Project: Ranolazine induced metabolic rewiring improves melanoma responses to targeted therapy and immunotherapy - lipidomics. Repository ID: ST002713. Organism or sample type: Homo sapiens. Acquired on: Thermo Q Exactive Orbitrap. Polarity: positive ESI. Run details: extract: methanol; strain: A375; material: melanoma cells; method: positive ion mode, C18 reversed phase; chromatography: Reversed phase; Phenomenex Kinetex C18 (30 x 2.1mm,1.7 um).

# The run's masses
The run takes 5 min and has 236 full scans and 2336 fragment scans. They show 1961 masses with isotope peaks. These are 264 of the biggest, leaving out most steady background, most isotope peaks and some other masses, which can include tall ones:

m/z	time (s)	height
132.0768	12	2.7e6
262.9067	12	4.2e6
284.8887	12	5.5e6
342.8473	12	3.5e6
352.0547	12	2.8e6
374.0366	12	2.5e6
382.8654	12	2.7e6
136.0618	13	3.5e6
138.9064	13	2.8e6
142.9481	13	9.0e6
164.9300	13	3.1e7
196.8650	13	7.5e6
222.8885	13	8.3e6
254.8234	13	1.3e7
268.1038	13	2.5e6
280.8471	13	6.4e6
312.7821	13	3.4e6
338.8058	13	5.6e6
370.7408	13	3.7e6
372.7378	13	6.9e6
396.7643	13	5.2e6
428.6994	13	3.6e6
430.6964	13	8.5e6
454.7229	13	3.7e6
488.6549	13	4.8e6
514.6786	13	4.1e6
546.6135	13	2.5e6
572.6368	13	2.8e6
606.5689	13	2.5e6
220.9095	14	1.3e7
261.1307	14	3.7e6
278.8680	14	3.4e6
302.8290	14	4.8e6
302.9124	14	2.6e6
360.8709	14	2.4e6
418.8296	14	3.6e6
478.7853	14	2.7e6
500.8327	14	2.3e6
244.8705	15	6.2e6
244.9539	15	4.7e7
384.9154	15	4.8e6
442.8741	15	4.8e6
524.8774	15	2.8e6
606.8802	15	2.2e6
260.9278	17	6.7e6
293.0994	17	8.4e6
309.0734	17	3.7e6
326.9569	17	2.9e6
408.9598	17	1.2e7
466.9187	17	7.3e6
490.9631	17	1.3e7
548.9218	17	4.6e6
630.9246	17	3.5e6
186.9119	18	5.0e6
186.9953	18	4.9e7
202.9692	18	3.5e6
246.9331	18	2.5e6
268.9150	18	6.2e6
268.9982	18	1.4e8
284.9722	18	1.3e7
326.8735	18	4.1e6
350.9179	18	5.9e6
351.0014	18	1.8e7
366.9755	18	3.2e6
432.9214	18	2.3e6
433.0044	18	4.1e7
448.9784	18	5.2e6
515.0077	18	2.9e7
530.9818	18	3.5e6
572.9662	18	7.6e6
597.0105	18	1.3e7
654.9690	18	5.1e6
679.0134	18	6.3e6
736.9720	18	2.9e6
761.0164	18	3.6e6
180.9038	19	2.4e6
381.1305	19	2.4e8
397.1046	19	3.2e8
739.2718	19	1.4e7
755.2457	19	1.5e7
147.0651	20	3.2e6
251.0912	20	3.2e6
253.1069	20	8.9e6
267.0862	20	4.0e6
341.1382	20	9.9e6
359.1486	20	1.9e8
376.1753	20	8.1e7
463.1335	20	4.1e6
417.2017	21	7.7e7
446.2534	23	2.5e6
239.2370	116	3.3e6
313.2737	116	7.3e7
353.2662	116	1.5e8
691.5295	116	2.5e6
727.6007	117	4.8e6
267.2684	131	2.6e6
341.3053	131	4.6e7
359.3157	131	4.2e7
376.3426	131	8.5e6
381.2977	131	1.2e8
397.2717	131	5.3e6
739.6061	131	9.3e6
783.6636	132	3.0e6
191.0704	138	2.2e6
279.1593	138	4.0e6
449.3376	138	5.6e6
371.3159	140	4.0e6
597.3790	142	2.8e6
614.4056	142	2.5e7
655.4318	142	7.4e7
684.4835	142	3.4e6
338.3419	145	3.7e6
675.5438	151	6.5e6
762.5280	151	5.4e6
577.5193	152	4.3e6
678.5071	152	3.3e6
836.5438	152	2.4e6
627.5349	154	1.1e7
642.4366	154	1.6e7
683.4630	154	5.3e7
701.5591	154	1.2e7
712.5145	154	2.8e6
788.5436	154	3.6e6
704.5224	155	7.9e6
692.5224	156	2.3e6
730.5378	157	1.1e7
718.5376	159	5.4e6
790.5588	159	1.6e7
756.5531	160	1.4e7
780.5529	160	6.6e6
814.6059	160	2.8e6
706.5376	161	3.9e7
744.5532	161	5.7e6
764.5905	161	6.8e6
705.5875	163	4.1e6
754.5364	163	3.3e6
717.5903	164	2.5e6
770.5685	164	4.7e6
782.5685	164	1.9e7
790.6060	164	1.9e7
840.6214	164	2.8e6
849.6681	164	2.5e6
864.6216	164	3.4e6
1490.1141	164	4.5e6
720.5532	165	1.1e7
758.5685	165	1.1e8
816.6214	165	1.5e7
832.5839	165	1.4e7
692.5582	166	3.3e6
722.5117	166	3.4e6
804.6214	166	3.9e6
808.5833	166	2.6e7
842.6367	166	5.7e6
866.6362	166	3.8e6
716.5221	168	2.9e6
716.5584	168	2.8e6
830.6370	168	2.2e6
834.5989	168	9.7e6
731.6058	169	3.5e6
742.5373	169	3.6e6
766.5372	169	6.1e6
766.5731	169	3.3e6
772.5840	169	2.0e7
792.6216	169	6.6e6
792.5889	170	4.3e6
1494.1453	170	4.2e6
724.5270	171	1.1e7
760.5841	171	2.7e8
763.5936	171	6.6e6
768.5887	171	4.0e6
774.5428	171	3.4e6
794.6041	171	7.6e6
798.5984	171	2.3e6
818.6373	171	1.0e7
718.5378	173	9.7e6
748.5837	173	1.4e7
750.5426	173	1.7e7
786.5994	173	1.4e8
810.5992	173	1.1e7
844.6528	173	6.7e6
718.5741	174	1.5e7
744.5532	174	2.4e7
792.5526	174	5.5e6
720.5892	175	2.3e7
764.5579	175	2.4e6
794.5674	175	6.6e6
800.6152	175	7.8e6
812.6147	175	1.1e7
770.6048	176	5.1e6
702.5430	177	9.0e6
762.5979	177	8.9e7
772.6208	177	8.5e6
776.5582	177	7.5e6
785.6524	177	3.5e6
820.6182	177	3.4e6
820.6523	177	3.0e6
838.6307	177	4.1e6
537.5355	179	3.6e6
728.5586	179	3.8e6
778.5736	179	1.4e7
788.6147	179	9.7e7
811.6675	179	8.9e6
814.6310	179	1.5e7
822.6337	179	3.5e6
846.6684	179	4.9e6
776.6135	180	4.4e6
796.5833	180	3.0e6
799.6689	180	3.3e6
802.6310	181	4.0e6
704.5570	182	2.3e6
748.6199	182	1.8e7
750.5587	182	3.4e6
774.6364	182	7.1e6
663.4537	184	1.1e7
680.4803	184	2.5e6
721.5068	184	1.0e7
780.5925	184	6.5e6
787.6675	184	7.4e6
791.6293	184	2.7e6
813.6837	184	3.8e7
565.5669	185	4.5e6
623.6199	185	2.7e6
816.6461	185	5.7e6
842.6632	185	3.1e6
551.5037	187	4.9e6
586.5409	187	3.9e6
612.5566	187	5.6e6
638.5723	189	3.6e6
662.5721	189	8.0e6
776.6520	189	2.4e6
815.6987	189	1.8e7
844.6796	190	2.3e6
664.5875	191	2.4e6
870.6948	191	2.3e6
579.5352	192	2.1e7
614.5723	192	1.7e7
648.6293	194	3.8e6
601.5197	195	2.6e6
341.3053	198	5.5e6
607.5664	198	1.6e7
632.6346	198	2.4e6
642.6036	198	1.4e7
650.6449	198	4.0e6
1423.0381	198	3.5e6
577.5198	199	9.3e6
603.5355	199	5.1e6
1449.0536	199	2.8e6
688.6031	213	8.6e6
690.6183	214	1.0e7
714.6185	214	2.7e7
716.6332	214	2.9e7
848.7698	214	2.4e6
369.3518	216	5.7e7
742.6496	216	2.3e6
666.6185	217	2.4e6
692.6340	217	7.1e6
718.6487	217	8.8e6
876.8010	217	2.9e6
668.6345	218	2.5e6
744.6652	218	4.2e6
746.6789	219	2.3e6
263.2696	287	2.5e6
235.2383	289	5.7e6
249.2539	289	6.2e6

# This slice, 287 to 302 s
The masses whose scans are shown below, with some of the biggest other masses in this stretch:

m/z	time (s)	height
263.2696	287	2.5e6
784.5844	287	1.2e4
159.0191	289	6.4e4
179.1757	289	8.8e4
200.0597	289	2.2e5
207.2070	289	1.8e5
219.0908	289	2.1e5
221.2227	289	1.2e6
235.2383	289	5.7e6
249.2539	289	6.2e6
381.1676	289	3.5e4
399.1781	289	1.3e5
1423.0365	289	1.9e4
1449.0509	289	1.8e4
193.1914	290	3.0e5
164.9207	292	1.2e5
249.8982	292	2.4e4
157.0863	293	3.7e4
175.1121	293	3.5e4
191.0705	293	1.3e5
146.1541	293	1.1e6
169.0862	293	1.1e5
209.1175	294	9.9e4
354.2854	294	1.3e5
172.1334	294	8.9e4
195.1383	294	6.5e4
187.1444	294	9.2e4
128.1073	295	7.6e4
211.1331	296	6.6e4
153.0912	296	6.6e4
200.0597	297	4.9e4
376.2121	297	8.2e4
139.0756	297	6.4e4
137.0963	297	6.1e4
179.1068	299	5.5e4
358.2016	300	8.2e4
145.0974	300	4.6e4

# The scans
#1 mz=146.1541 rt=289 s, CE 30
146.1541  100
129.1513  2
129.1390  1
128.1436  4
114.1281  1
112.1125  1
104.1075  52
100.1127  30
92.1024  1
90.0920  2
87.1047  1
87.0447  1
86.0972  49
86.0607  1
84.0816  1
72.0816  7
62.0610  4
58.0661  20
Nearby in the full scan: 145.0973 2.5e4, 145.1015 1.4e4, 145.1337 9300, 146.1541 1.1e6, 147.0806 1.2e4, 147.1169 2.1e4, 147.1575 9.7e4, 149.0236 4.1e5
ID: Ion formula C8H20NO+; adduct and structure open. Class: Organonitrogen compounds.

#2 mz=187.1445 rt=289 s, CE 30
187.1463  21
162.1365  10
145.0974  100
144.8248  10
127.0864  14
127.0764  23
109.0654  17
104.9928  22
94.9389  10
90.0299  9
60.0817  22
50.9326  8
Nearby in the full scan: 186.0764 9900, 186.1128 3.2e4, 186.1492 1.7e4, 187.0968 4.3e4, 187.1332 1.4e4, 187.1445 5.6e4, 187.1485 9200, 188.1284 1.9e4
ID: Ion formula C9H19N2O2+; adduct and structure open. This ion alone may not settle the call.

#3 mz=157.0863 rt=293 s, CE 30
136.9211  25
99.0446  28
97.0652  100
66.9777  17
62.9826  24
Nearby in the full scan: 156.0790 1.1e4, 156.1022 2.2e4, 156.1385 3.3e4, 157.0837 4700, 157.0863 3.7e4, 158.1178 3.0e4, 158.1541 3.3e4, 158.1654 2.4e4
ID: Ion formula C8H13O3+; adduct and structure open.

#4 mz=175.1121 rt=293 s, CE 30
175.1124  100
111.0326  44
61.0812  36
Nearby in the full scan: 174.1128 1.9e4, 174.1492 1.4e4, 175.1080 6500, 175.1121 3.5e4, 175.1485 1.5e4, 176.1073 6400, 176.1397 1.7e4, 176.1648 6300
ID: Ion formula C12H15O+; adduct and structure open. A better scan would help confirm this. The spectrum may be mixed.

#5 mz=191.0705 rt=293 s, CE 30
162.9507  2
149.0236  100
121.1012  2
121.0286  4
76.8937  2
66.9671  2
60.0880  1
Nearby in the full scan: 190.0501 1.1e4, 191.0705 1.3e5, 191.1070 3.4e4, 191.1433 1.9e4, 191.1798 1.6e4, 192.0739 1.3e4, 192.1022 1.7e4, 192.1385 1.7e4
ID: Ion formula C11H11O3+; adduct and structure open.

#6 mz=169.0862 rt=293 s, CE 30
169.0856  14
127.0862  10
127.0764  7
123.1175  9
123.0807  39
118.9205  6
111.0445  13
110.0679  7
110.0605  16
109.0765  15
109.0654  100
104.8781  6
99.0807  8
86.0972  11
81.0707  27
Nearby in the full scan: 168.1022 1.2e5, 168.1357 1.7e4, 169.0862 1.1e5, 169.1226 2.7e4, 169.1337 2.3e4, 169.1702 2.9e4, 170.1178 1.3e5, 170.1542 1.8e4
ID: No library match. No formula scored well. Losses from the precursor: CH2O2 to 123.0807, C2H4O2 to 109.0654. Low-mass fragments fit 111.0445 C6H7O2+, 110.0605 C6H8NO+, 109.0765 C6H9N2+, 109.0654 C7H9O+, 81.0707 C6H9+. The spectrum may be mixed.

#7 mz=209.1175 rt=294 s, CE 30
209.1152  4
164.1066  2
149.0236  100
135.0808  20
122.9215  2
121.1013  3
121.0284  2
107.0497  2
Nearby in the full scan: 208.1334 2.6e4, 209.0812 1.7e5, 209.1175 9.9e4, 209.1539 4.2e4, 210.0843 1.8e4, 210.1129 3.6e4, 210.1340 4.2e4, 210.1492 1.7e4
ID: Ion formula C12H17O3+; adduct and structure open. A better scan would help confirm this. Much of the strong signal is not assigned to this ion. The spectrum may be mixed.

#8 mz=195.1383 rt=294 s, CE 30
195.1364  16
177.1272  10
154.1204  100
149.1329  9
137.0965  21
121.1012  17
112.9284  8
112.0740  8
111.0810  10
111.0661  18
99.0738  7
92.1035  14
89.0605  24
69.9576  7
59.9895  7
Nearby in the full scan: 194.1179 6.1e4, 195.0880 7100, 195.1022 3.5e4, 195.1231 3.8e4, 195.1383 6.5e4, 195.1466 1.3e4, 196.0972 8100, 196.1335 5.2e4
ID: Best ion formula, uncertain: C12H19O2+. Much of the strong signal is not assigned to this ion. The spectrum may be mixed.

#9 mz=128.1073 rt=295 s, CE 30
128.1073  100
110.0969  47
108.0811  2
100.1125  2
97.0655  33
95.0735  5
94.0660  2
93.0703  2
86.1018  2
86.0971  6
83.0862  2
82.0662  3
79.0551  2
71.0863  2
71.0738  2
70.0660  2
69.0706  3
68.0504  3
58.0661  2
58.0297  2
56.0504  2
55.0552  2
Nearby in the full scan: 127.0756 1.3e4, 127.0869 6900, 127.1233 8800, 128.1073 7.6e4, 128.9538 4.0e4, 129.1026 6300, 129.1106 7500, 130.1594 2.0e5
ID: Ion C7H14NO+, likely [M+H]+ of C7H13NO; structure open.
Ranked candidates for C7H13NO [M+H]+:
5-methyliminohexan-2-one, CN=C(C)CCC(C)=O: 21%
something else: 79%

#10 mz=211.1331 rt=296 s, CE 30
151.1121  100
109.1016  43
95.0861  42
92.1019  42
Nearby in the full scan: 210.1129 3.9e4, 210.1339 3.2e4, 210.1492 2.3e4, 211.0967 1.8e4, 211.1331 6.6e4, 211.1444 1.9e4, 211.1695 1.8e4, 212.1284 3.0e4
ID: Ion formula C12H19O3+; adduct and structure open.
Ranked candidates for C12H18O3 [M+H]+:
(1,7,7-trimethyl-5-oxo-2-bicyclo[2.2.1]heptanyl) acetate, CC(=O)OC1CC2C(=O)CC1(C)C2(C)C: 14%
3-(2-methylhept-1-enyl)oxolane-2,5-dione, CCCCCC(C)=CC1CC(=O)OC1=O: 4%
something else: 82%

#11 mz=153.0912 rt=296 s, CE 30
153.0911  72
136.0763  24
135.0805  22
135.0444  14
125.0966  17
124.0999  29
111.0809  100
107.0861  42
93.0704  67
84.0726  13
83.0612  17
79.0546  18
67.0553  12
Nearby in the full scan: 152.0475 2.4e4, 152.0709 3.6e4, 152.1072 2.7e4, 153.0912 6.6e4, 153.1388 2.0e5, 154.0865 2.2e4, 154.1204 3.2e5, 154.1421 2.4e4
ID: Ion formula C9H13O2+; adduct and structure open.

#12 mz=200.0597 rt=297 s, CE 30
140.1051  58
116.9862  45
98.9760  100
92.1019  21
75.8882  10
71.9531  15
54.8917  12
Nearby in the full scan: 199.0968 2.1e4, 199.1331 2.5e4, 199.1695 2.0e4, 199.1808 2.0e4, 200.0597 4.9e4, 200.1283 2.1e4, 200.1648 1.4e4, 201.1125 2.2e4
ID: Likely calcium adduct ion: CaC7H14NO3+. A better scan would help confirm this. The spectrum may be mixed.

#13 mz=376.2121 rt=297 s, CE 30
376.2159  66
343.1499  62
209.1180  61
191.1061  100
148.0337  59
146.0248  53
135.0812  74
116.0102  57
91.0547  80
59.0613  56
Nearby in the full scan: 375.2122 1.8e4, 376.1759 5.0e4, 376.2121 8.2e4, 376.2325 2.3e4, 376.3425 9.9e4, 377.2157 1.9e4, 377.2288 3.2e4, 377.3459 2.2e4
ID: Best ion formula, uncertain: C21H30NO5+. Class: Benzene and substituted derivatives. The spectrum may be mixed.

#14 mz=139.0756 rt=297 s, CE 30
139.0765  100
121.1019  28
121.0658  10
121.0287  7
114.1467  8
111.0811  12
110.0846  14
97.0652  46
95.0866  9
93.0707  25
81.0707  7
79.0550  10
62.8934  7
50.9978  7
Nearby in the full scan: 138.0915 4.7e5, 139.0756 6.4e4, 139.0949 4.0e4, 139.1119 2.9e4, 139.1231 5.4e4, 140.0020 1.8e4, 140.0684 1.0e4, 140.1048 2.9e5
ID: Ion formula C8H11O2+; adduct and structure open.
Ranked candidates for C8H10O2 [M+H]+:
2-Acetyl-3,5-dimethylfuran, CC(=O)c1oc(C)cc1C: 4%
3-Acetyl-2,5-dimethylfuran, CC(=O)c1cc(C)oc1C: 4%
1-(4,5-dimethylfuran-2-yl)ethanone, CC(=O)c1cc(C)c(C)o1: 4%
[(E)-hex-2-en-4-ynyl] acetate, CC#CC=CCOC(C)=O: 3%
something else: 85%

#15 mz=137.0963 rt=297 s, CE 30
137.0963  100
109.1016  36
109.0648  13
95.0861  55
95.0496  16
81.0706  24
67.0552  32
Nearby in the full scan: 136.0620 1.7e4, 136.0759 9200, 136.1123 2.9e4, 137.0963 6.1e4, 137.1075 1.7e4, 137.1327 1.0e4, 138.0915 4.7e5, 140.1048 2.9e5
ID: Ion formula C9H13O+; adduct and structure open.

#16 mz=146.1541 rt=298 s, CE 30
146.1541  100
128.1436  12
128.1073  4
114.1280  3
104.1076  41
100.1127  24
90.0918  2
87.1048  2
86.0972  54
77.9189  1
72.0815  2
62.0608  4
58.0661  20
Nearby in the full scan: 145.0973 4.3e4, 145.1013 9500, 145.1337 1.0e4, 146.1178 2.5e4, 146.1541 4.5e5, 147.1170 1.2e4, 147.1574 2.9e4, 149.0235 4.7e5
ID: Ion C8H20NO+, likely [M+H]+ of C8H19NO; structure open. Class: Organonitrogen compounds.
Ranked candidates for C8H19NO [M+H]+:
N-ethyl-N-propylpropan-1-amine oxide, CCC[N+]([O-])(CC)CCC: 31%
CCCC[N+](C)([O-])CCC (in silico): 6%
something else: 63%

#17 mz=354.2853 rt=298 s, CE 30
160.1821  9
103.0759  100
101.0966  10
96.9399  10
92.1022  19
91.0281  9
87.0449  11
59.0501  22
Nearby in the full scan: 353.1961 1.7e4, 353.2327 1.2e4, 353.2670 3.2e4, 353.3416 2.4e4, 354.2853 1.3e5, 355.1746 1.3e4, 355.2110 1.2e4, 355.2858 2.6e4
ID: Ion C17H40NO6+, likely [M+NH4]+ of C17H36O6; structure open. Class: Organooxygen compounds.
Ranked candidates for C17H36O6 [M+NH4]+:
CCCCOCCOCCOCOCCOCCOCCCC: 24%
something else: 76%

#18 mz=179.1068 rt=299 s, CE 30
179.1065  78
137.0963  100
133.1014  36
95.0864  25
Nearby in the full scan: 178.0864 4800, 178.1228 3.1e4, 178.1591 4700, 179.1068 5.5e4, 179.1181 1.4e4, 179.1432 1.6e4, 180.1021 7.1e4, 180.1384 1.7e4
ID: Ion C11H15O2+, likely [M+H]+ of C11H14O2; structure open.

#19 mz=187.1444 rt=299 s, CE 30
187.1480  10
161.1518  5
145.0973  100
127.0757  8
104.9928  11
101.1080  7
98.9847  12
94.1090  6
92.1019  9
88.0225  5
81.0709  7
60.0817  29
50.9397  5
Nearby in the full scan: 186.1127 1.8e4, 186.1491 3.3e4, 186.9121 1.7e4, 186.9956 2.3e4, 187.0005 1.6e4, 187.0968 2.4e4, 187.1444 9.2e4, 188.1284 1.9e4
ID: Ion formula C9H19N2O2+; adduct and structure open. This ion alone may not settle the call.

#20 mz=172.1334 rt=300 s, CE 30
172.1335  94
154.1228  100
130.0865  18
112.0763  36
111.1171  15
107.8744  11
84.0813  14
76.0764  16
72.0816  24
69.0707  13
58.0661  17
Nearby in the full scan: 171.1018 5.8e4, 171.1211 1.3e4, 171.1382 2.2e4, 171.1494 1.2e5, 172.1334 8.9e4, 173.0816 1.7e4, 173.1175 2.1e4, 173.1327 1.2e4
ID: Ion formula C9H18NO2+; adduct and structure open.

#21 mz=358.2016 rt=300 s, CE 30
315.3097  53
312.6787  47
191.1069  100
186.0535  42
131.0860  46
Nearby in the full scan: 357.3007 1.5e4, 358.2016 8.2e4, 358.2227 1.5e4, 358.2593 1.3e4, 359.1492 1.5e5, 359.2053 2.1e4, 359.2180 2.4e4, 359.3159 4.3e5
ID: Ion formula C21H28NO4+; adduct and structure open.

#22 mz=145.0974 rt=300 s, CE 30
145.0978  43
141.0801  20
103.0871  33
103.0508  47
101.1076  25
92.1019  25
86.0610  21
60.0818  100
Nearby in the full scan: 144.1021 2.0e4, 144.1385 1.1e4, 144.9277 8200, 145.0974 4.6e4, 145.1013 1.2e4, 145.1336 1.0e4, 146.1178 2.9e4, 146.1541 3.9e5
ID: Ion C6H13N2O2+, likely [M+H]+ of C6H12N2O2; structure open. The spectrum may be mixed.
Ranked candidates for C6H12N2O2 [M+H]+:
N-[ethyl(methyl)carbamoyl]acetamide, CCN(C)C(=O)NC(C)=O: 14%
N'-propan-2-ylpropanediamide, CC(C)NC(=O)CC(N)=O: 5%
something else: 81%

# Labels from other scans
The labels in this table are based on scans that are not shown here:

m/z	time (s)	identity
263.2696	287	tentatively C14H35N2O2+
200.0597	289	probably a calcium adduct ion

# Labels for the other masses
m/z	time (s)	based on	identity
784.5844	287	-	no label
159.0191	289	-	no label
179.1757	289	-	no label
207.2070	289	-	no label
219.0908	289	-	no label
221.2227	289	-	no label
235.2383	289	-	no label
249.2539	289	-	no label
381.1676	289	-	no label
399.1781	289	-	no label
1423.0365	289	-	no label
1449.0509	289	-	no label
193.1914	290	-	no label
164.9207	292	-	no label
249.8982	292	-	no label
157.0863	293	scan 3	C8H13O3+
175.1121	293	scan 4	probably C12H15O+ (the spectrum may be mixed)
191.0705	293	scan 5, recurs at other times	C11H11O3+ (perhaps background, or a peak's tail)
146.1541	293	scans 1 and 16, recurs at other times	probably C8H19NO [M+H]+ (perhaps background, or a peak's tail)
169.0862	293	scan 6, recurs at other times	no label (perhaps background, or a peak's tail)
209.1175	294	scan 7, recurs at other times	probably C12H17O3+ (the spectrum may be mixed) (perhaps background, or a peak's tail)
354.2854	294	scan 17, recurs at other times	probably C17H36O6 [M+NH4]+ (perhaps background, or a peak's tail)
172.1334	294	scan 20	C9H18NO2+
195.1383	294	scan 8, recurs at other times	tentatively C12H19O2+ (the spectrum may be mixed) (perhaps background, or a peak's tail)
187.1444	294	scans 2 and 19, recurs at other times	probably C9H19N2O2+ (perhaps background, or a peak's tail)
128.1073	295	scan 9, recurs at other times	probably C7H13NO [M+H]+ (perhaps background, or a peak's tail)
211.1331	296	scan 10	C12H19O3+
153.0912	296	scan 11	C9H13O2+
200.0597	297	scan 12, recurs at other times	probably a calcium adduct ion (perhaps background, or a peak's tail)
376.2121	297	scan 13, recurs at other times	tentatively C21H30NO5+ (the spectrum may be mixed) (perhaps background, or a peak's tail)
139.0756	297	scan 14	C8H11O2+
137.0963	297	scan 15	C9H13O+
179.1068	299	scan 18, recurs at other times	probably C11H14O2 [M+H]+ (perhaps background, or a peak's tail)
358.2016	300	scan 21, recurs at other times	C21H28NO4+ (perhaps background, or a peak's tail)
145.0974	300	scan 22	probably C6H12N2O2 [M+H]+ (the spectrum may be mixed)